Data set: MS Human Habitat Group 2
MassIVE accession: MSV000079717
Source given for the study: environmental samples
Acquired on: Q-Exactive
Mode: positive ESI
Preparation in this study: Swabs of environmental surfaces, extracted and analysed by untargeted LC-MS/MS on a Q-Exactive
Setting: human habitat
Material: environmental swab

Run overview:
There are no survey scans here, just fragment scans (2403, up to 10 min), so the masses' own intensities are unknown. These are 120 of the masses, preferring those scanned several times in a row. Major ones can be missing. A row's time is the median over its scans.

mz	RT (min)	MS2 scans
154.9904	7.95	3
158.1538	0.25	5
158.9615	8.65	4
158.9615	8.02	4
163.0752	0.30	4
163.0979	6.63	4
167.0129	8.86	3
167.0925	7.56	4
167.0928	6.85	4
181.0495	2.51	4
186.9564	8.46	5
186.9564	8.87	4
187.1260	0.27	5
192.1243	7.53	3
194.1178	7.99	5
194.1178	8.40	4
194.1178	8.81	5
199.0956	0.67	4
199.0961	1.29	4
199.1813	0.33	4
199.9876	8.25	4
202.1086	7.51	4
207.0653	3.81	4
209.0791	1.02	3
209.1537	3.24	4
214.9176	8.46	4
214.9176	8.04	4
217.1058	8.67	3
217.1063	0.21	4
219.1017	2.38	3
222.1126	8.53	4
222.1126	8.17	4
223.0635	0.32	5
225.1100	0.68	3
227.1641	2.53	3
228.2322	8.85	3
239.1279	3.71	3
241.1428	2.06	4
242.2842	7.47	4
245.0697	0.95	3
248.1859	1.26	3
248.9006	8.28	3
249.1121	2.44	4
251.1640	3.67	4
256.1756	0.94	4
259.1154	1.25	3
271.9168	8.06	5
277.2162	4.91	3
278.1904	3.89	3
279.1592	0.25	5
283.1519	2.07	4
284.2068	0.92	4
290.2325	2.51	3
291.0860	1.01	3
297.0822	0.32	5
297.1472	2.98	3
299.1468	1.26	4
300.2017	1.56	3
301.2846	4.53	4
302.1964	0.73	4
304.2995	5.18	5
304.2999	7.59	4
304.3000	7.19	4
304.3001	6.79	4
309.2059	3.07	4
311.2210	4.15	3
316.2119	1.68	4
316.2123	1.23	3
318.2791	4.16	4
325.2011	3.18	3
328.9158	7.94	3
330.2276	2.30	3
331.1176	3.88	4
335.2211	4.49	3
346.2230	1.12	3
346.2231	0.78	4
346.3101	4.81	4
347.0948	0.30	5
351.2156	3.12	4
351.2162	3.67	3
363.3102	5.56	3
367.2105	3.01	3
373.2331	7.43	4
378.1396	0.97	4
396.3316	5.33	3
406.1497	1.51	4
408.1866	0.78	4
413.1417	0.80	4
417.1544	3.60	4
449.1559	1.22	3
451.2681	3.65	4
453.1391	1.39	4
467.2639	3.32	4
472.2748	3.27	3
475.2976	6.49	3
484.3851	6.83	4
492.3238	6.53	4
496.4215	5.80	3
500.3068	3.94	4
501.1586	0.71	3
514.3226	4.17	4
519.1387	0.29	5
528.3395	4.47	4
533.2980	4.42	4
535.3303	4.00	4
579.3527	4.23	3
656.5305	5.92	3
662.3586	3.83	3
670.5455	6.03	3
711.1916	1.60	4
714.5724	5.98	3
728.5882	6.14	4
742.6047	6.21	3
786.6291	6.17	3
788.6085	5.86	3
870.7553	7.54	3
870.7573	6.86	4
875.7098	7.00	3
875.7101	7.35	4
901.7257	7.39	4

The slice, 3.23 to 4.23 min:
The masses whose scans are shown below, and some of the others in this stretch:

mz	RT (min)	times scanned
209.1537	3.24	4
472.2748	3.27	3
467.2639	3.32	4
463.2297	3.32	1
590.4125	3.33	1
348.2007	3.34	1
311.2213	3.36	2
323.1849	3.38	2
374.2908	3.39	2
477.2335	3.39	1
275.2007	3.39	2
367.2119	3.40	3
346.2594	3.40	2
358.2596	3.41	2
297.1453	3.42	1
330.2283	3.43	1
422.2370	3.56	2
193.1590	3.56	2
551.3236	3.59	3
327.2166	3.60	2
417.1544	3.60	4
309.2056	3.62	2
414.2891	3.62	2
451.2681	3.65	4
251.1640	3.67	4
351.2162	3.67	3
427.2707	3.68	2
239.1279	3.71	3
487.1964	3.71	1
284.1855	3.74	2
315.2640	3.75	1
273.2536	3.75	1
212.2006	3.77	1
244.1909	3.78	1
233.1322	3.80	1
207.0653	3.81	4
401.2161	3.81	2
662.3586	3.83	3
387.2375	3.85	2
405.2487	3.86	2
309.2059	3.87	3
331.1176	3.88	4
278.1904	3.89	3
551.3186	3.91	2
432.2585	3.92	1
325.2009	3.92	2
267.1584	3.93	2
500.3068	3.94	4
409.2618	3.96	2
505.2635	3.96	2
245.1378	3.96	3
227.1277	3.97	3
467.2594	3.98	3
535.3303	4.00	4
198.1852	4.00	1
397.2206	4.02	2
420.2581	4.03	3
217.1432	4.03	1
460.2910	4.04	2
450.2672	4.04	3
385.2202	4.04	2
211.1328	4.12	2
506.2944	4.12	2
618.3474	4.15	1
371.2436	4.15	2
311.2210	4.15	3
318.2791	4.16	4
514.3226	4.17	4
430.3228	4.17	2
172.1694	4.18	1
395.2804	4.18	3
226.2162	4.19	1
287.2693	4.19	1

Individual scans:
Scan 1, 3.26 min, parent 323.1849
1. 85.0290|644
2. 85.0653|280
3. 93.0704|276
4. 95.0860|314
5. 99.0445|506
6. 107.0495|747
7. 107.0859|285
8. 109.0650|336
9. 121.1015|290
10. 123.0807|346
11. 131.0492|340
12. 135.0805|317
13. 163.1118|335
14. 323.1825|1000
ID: Candidate ion formulas, none certain: C18H27O5+, score 0.84. If C18H27O5+: fragment formulas: 163.1118 C11H15O+, 135.0805 C9H11O+, 131.0492 C9H7O+, 123.0807 C8H11O+, 121.1015 C9H13+, 109.0650 C7H9O+, 107.0859 C8H11+, 107.0495 C7H7O+, 99.0445 C5H7O2+, 95.0860 C7H11+, 93.0704 C7H9+, 85.0653 C5H9O+, 85.0290 C4H5O2+.

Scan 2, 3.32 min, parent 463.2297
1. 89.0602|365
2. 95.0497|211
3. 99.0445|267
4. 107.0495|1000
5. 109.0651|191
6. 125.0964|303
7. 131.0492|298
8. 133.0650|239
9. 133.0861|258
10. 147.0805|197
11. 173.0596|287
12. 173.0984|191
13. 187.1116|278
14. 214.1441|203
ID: Small ions: 125.0964 C8H13O+, 109.0651 C7H9O+, 107.0495 C7H7O+, 99.0445 C5H7O2+, 95.0497 C6H7O+, 89.0602 C4H9O2+. Possible markers: 89.0602 (polyethylene glycol unit). Candidate ion formulas, none certain: C23H36NaO8+, score 0.16; C20H35N2O10+, score 0.09.

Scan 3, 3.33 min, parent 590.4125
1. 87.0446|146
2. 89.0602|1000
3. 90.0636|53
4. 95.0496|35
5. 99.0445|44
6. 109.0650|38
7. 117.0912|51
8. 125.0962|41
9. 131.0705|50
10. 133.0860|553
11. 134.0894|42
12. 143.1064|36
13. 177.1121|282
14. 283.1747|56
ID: Ion C27H60NO12+, likely [M+NH4]+ of C27H56O12; structure open.
Structure candidates for C27H56O12 [M+NH4]+, most likely first: CC(CO)OCC(C)OCC(C)OCC(C)OCC(C)OCCOCCOCCOCCOCCOCCO (in silico): 13% | CCC(C)COCCOCCOCCOCCOCCOCCOCCOCCOCCOCCOCCO: 7% | CCCCCOCCOCCOCCOCCOCCOCCOCCOCCOCCOCCOCCO: 3% | not listed: 77%
Assigned peaks: 87.0446 = C4H7O2+ | 89.0602 = C4H9O2+ | 99.0445 = C5H7O2+ | 117.0912 = C6H13O2+ | 125.0962 = C8H13O+ | 131.0705 = C6H11O3+ | 177.1121 = C8H17O4+ | 283.1747 = C12H27O7+

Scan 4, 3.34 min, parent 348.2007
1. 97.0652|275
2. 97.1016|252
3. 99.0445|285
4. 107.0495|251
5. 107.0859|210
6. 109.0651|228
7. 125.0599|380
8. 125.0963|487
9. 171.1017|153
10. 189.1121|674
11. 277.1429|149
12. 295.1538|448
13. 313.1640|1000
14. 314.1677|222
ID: Tentative composition C16H30NO7+.
Assigned peaks: 97.0652 = C6H9O+ | 97.1016 = C7H13+ | 99.0445 = C5H7O2+ | 107.0495 = C7H7O+ | 107.0859 = C8H11+ | 109.0651 = C7H9O+ | 125.0599 = C7H9O2+ | 125.0963 = C8H13O+ | 171.1017 = C9H15O3+ | 189.1121 = C9H17O4+ | 277.1429 = C16H21O4+ | 295.1538 = C16H23O5+ (2 H2O + NH3 lost) | 313.1640 = C16H25O6+ (H2O + NH3 lost)

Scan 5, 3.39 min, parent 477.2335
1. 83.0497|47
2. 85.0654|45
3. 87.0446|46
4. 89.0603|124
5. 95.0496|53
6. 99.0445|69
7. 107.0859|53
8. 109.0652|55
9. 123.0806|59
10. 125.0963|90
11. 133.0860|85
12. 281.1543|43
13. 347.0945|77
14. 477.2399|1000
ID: Candidate ion formulas, none certain: C22H37O11+, score 0.84. The first would be C22H36O11 as [M+H]+. If C22H37O11+: peaks explained: 281.1543 C19H21O2+, 125.0963 C8H13O+, 123.0806 C8H11O+, 109.0652 C7H9O+, 107.0859 C8H11+, 99.0445 C5H7O2+, 95.0496 C6H7O+, 89.0603 C4H9O2+, 87.0446 C4H7O2+, 85.0654 C5H9O+, 83.0497 C5H7O+.

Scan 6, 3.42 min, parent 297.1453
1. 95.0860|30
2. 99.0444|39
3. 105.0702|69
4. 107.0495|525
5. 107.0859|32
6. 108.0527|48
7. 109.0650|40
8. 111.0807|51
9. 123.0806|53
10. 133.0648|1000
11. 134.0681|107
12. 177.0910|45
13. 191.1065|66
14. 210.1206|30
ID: Candidate ion formulas, none certain: C12H26O6P+, score 0.51; C14H21N2O5+, score 0.43. The first would be C12H25O6P as [M+H]+. If C12H26O6P+: fragment formulas: 191.1065 C12H15O2+, 177.0910 C11H13O2+, 133.0648 C9H9O+, 123.0806 C8H11O+, 111.0807 C7H11O+, 107.0495 C7H7O+, 105.0702 C8H9+.

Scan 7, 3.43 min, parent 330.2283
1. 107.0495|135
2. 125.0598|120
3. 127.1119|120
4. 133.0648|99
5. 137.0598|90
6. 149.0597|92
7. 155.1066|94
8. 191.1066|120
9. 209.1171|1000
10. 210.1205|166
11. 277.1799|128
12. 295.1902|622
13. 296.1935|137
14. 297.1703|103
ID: Ion C17H32NO5+, likely [M+NH4]+ of C17H28O5; structure open. Much of the strong signal is not assigned to this ion.

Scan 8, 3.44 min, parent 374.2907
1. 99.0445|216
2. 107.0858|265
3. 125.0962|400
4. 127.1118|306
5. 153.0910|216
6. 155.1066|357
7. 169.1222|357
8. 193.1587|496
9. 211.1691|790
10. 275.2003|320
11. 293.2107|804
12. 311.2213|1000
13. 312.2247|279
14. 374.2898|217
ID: Tentative composition C20H40NO5+. The call may need more than this one scan.
Assigned peaks: 99.0445 = C5H7O2+ | 107.0858 = C8H11+ | 125.0962 = C8H13O+ | 127.1118 = C8H15O+ | 153.0910 = C9H13O2+ | 155.1066 = C9H15O2+ | 169.1222 = C10H17O2+ | 193.1587 = C13H21O+ | 211.1691 = C13H23O2+ | 275.2003 = C18H27O2+ | 293.2107 = C18H29O3+ | 311.2213 = C18H31O4+ | 374.2898 = precursor

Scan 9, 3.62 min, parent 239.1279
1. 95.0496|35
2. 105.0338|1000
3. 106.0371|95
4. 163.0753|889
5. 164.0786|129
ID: Ion C13H19O4+, likely [M+H]+ of C13H18O4; structure open.
Assigned peaks: 105.0338 = C7H5O+ | 163.0753 = C10H11O2+ (C3H8O2 lost)

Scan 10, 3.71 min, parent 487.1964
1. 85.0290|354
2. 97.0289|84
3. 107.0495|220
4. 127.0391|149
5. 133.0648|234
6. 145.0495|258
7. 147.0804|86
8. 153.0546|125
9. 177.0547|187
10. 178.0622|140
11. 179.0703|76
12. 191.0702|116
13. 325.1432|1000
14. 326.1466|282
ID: Level 4: C26H31O9+.
Assigned peaks: 85.0290 = C4H5O2+ | 97.0289 = C5H5O2+ | 107.0495 = C7H7O+ | 127.0391 = C6H7O3+ | 133.0648 = C9H9O+ | 145.0495 = C6H9O4+ | 147.0804 = C10H11O+ | 153.0546 = C8H9O3+ | 177.0547 = C10H9O3+ | 178.0622 = C10H10O3+• | 179.0703 = C10H11O3+ | 191.0702 = C11H11O3+ | 325.1432 = C20H21O4+

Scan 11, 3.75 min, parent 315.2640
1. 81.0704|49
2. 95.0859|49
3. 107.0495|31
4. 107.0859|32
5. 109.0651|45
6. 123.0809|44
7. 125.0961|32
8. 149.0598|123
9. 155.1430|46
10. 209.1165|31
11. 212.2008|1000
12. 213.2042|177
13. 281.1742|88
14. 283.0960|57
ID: [M+H]+ of C17H34N2O3; best candidate, uncertain: 2-[3-(decanoylamino)propyl-dimethylazaniumyl]acetate, CCCCCCCCCC(=O)NCCC[N+](C)(C)CC(=O)[O-].
Structure candidates for C17H34N2O3 [M+H]+, most likely first: 2-[3-(decanoylamino)propyl-dimethylazaniumyl]acetate, CCCCCCCCCC(=O)NCCC[N+](C)(C)CC(=O)[O-]: 65% | not listed: 35%
Assigned peaks: 81.0704 = C6H9+ | 95.0859 = C7H11+ | 109.0651 = C7H9O+ | 123.0809 = C8H11O+ | 149.0598 = C9H9O2+ | 155.1430 = C10H19O+ | 212.2008 = C13H26NO+

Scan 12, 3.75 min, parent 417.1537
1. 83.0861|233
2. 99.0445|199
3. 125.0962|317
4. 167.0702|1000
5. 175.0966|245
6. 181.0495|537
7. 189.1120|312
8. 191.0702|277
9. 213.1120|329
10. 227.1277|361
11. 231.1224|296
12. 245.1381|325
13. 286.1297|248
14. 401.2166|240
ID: The ion is C22H25O8+.
Structure candidates, most likely first: Ciwujiatone, COc1cc(C(=O)C2COC(c3cc(OC)c(O)c(OC)c3)C2CO)cc(OC)c1O as [M+H-H2O]+: 16% | COc1cc(C2OCC3C(c4cc(OC)c5c(c4)OCO5)OCC23)cc(OC)c1O as [M+H]+: 4% | not listed: 80%
Assigned peaks: 83.0861 = C6H11+ | 99.0445 = C5H7O2+ | 125.0962 = C8H13O+ | 167.0702 = C9H11O3+ | 175.0966 = C8H15O4+ | 181.0495 = C9H9O4+ | 189.1120 = C9H17O4+ | 191.0702 = C11H11O3+ | 213.1120 = C11H17O4+ | 227.1277 = C12H19O4+ | 231.1224 = C11H19O5+

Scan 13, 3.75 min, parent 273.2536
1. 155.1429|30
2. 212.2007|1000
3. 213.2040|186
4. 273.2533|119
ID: The ion is C15H33N2O2+.
Assigned peaks: 212.2007 = C13H26NO+ (C2H7NO lost) | 273.2533 = precursor

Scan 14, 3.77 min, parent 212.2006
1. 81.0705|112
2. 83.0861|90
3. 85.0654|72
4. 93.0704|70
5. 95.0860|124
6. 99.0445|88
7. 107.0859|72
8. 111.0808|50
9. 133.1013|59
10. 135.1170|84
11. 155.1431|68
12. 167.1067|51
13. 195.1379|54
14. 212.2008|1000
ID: The ion is C13H26NO+.
Assigned peaks: 81.0705 = C6H9+ | 83.0861 = C6H11+ | 85.0654 = C5H9O+ | 93.0704 = C7H9+ | 95.0860 = C7H11+ | 107.0859 = C8H11+ | 111.0808 = C7H11O+ | 135.1170 = C10H15+ | 155.1431 = C10H19O+ (C3H7N lost) | 212.2008 = precursor

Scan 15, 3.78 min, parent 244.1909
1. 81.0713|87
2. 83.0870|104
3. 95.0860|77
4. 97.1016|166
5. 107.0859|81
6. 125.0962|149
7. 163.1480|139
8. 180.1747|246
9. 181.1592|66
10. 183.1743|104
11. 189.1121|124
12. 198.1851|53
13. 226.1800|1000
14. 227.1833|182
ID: [M+H]+ of C13H25NO3. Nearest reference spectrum N-Undecanoylglycine, CCCCCCCCCCC(=O)NCC(=O)O; the fit is partial, so an isomer is as likely. Chain isomers are possible.
Assigned peaks: 95.0860 = C7H11+ | 97.1016 = C7H13+ | 107.0859 = C8H11+ | 163.1480 = C12H19+ | 180.1747 = C12H22N+ (CH2O2 + H2O lost) | 181.1592 = C12H21O+ (CH5NO2 lost) | 198.1851 = C12H24NO+ (CH2O2 lost) | 226.1800 = C13H24NO2+ (H2O lost)

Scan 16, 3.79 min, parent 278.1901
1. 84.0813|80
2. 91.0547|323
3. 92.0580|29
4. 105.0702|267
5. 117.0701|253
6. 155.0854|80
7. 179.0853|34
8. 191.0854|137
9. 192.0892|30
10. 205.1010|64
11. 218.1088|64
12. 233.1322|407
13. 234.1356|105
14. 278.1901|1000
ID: The ion is C20H24N+.
Assigned peaks: 84.0813 = C5H10N+ | 91.0547 = C7H7+ | 105.0702 = C8H9+ | 117.0701 = C9H9+ | 155.0854 = C12H11+ | 179.0853 = C14H11+ (C6H13N lost) | 191.0854 = C15H11+ (C5H13N lost) | 205.1010 = C16H13+ (C4H11N lost) | 218.1088 = C17H14+• | 233.1322 = C18H17+ (C2H7N lost) | 278.1901 = precursor

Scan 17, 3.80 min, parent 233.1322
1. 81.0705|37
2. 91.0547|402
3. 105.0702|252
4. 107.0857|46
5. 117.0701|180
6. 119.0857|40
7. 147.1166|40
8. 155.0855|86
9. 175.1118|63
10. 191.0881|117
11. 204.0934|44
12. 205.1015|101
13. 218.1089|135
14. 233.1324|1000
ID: The ion is C18H17+.
Assigned peaks: 81.0705 = C6H9+ | 91.0547 = C7H7+ | 105.0702 = C8H9+ | 107.0857 = C8H11+ | 117.0701 = C9H9+ | 119.0857 = C9H11+ | 155.0855 = C12H11+ (C6H6 lost) | 204.0934 = C16H12+• | 205.1015 = C16H13+ (C2H4 lost) | 218.1089 = C17H14+• | 233.1324 = precursor

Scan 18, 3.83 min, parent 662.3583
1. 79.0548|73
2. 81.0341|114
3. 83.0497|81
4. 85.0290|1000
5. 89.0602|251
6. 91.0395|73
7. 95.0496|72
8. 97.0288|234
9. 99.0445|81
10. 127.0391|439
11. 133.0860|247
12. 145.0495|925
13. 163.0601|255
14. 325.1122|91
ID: Ion C28H56NO16+, likely [M+NH4]+ of C28H52O16; structure open.
Assigned peaks: 79.0548 = C6H7+ | 81.0341 = C5H5O+ | 83.0497 = C5H7O+ | 85.0290 = C4H5O2+ | 89.0602 = C4H9O2+ | 91.0395 = C3H7O3+ | 95.0496 = C6H7O+ | 97.0288 = C5H5O2+ | 99.0445 = C5H7O2+ | 127.0391 = C6H7O3+ | 145.0495 = C6H9O4+ | 163.0601 = C6H11O5+ | 325.1122 = C12H21O10+

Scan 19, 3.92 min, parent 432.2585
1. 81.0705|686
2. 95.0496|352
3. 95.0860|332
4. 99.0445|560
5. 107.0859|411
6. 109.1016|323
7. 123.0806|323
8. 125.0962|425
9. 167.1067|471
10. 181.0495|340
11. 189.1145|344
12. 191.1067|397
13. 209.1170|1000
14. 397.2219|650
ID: The ion is C21H38NO8+.
Assigned peaks: 81.0705 = C6H9+ | 95.0496 = C6H7O+ | 95.0860 = C7H11+ | 99.0445 = C5H7O2+ | 107.0859 = C8H11+ | 109.1016 = C8H13+ | 123.0806 = C8H11O+ | 125.0962 = C8H13O+ | 167.1067 = C10H15O2+ | 181.0495 = C9H9O4+ | 189.1145 = C12H15NO+• | 191.1067 = C12H15O2+ | 209.1170 = C12H17O3+ | 397.2219 = C21H33O7+ (H2O + NH3 lost)

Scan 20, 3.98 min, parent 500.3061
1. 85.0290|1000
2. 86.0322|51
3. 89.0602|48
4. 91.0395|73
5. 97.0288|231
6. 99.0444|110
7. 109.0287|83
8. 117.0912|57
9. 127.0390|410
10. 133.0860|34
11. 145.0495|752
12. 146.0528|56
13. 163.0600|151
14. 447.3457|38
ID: Ion C22H46NO11+, likely [M+NH4]+ of C22H42O11; structure open.
Assigned peaks: 85.0290 = C4H5O2+ | 89.0602 = C4H9O2+ | 91.0395 = C3H7O3+ | 97.0288 = C5H5O2+ | 99.0444 = C5H7O2+ | 109.0287 = C6H5O2+ | 117.0912 = C6H13O2+ | 127.0390 = C6H7O3+ | 145.0495 = C6H9O4+ | 163.0600 = C6H11O5+

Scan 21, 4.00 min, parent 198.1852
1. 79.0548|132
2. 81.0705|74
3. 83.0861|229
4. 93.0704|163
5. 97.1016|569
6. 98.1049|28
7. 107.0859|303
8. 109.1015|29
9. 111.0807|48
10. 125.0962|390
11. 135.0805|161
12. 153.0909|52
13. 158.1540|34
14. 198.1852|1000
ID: The ion is C12H24NO+.
Assigned peaks: 79.0548 = C6H7+ | 81.0705 = C6H9+ | 83.0861 = C6H11+ | 93.0704 = C7H9+ | 97.1016 = C7H13+ | 107.0859 = C8H11+ | 109.1015 = C8H13+ (C4H11NO lost) | 111.0807 = C7H11O+ (C5H13N lost) | 125.0962 = C8H13O+ (C4H11N lost) | 158.1540 = C9H20NO+ (C3H4 lost) | 198.1852 = precursor

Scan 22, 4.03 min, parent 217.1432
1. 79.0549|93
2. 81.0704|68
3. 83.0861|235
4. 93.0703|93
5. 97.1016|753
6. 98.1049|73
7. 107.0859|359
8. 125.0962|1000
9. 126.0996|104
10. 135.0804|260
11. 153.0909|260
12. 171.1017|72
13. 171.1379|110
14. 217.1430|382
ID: The ion is C11H21O4+.
Assigned peaks: 79.0549 = C6H7+ | 81.0704 = C6H9+ | 83.0861 = C6H11+ | 93.0703 = C7H9+ | 97.1016 = C7H13+ | 107.0859 = C8H11+ | 125.0962 = C8H13O+ (C3H8O3 lost) | 135.0804 = C9H11O+ | 153.0909 = C9H13O2+ | 171.1017 = C9H15O3+ (C2H6O lost) | 171.1379 = C10H19O2+ (CH2O2 lost) | 217.1430 = precursor

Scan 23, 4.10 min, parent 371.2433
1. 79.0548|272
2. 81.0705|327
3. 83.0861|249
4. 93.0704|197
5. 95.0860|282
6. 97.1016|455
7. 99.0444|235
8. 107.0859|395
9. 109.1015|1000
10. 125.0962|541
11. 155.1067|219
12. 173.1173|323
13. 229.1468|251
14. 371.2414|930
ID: Precursor ion composition C20H35O6+; no structure assigned.
Assigned peaks: 79.0548 = C6H7+ | 81.0705 = C6H9+ | 83.0861 = C6H11+ | 93.0704 = C7H9+ | 95.0860 = C7H11+ | 97.1016 = C7H13+ | 99.0444 = C5H7O2+ | 107.0859 = C8H11+ | 109.1015 = C8H13+ | 125.0962 = C8H13O+ | 155.1067 = C9H15O2+ | 173.1173 = C9H17O3+ | 371.2414 = precursor

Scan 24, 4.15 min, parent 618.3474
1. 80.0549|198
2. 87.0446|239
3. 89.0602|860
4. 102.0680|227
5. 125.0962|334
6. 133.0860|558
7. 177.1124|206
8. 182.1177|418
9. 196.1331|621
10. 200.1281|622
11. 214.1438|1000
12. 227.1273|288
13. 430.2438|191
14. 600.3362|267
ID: Losses from the precursor: H2O to 600.3362. Candidate ion formulas, none certain: C30H52NO12+, score 0.81. If C30H52NO12+: assigned product ions: 600.3362 C30H50NO11+, 430.2438 C21H36NO8+, 227.1273 C12H19O4+, 214.1438 C11H20NO3+, 200.1281 C10H18NO3+, 196.1331 C11H18NO2+, 182.1177 C10H16NO2+, 177.1124 C8H17O4+, 125.0962 C8H13O+, 89.0602 C4H9O2+, 87.0446 C4H7O2+.

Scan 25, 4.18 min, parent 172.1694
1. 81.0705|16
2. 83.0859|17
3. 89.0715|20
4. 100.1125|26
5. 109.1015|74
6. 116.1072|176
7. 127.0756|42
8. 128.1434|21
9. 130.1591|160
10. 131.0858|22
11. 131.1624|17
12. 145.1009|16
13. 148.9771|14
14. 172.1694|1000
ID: Ion C10H22NO+, likely [M+H]+ of C10H21NO; structure open.
Assigned peaks: 81.0705 = C6H9+ | 83.0859 = C6H11+ (C4H11NO lost) | 100.1125 = C6H14N+ (C4H8O lost) | 109.1015 = C8H13+ | 116.1072 = C6H14NO+ (C4H8 lost) | 128.1434 = C8H18N+ (C2H4O lost) | 130.1591 = C8H20N+ (C2H2O lost) | 172.1694 = precursor

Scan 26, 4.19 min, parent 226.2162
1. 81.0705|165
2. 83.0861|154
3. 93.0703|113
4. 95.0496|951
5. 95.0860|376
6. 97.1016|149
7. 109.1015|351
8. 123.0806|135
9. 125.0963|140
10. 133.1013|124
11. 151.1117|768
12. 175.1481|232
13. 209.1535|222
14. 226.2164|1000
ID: The ion is C14H28NO+. May be an in-source fragment.
Assigned peaks: 81.0705 = C6H9+ | 83.0861 = C6H11+ | 93.0703 = C7H9+ | 95.0496 = C6H7O+ | 95.0860 = C7H11+ | 97.1016 = C7H13+ | 109.1015 = C8H13+ | 123.0806 = C8H11O+ | 125.0963 = C8H13O+ | 226.2164 = precursor

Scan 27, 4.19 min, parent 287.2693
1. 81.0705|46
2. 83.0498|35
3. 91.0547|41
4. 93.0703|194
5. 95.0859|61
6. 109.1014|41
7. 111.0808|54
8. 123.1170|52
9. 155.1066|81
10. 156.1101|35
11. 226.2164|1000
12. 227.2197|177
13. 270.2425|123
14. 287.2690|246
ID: Ion C16H35N2O2+, likely [M+H]+ of C16H34N2O2; structure open.
Structure candidates for C16H34N2O2 [M+H]+, most likely first: N-[2-(2-hydroxyethylamino)ethyl]dodecanamide, CCCCCCCCCCCC(=O)NCCNCCO: 24% | not listed: 76%
Assigned peaks: 81.0705 = C6H9+ | 91.0547 = C7H7+ | 93.0703 = C7H9+ | 95.0859 = C7H11+ | 109.1014 = C8H13+ | 111.0808 = C7H11O+ | 123.1170 = C9H15+ | 155.1066 = C9H15O2+ | 226.2164 = C14H28NO+ (C2H7NO lost) | 270.2425 = C16H32NO2+ (NH3 lost) | 287.2690 = precursor

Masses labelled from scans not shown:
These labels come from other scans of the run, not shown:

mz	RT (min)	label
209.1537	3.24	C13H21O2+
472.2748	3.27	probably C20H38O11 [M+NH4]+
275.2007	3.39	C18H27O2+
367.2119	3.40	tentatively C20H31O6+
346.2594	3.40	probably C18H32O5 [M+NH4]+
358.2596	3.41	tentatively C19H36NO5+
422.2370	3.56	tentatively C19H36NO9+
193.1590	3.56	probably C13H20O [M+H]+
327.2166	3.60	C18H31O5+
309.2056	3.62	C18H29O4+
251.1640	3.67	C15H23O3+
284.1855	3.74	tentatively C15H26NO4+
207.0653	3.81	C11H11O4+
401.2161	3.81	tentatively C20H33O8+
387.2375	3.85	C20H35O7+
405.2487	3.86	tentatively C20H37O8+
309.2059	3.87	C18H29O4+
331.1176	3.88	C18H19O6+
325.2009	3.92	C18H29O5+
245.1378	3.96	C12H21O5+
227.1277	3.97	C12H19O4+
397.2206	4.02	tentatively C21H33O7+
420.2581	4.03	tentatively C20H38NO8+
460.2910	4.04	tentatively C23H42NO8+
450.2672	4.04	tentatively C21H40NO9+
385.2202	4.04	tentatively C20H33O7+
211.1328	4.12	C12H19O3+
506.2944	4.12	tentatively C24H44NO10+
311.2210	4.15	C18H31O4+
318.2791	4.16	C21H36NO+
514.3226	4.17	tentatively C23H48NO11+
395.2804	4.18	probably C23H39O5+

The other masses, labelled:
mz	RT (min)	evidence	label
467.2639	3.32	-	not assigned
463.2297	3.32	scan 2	not assigned
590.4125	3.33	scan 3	probably C27H56O12 [M+NH4]+
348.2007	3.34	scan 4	tentatively C16H30NO7+
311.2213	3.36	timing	probably [M+H-H2O]+ of the molecule that gives 346.2594 (C18H32O5)
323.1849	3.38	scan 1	not assigned
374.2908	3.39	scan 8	tentatively C20H40NO5+
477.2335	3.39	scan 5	not assigned
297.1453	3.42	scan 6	not assigned
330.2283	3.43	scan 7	probably C17H28O5 [M+NH4]+ (the spectrum may be mixed)
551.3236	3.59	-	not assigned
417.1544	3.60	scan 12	C22H25O8+
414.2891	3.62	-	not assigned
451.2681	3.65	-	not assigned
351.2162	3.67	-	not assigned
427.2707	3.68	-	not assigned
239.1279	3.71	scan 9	probably C13H18O4 [M+H]+
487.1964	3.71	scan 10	C26H31O9+
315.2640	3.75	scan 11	tentatively 2-[3-(decanoylamino)propyl-dimethylazaniumyl]acetate, C17H34N2O3 [M+H]+, usually a lab contaminant
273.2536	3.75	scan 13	C15H33N2O2+
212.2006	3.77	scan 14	C13H26NO+
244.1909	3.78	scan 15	tentatively N-Undecanoylglycine or an isomer, C13H25NO3 [M+H]+
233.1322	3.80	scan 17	C18H17+
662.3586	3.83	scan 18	probably C28H52O16 [M+NH4]+
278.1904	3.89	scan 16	C20H24N+
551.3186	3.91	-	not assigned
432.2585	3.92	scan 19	C21H38NO8+
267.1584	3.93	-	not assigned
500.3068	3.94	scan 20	probably C22H42O11 [M+NH4]+
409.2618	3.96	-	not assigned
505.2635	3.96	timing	probably [M+Na]+ of the molecule that gives 500.3068 (C22H42O11)
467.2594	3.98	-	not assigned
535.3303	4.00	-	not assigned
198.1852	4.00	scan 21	C12H24NO+
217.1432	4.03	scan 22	C11H21O4+
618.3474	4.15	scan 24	not assigned
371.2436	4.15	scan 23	C20H35O6+
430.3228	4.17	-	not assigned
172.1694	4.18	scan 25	probably C10H21NO [M+H]+
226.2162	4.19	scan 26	probably C14H28NO+
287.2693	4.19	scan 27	probably C16H34N2O2 [M+H]+

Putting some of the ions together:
- At 3.40 min, 2 masses probably come from one molecule, C18H32O5: 346.2594 [M+NH4]+ and 311.2213 [M+H-H2O]+.
- At 3.94 min, 2 masses probably come from one molecule, C22H42O11: 500.3068 [M+NH4]+ and 505.2635 [M+Na]+.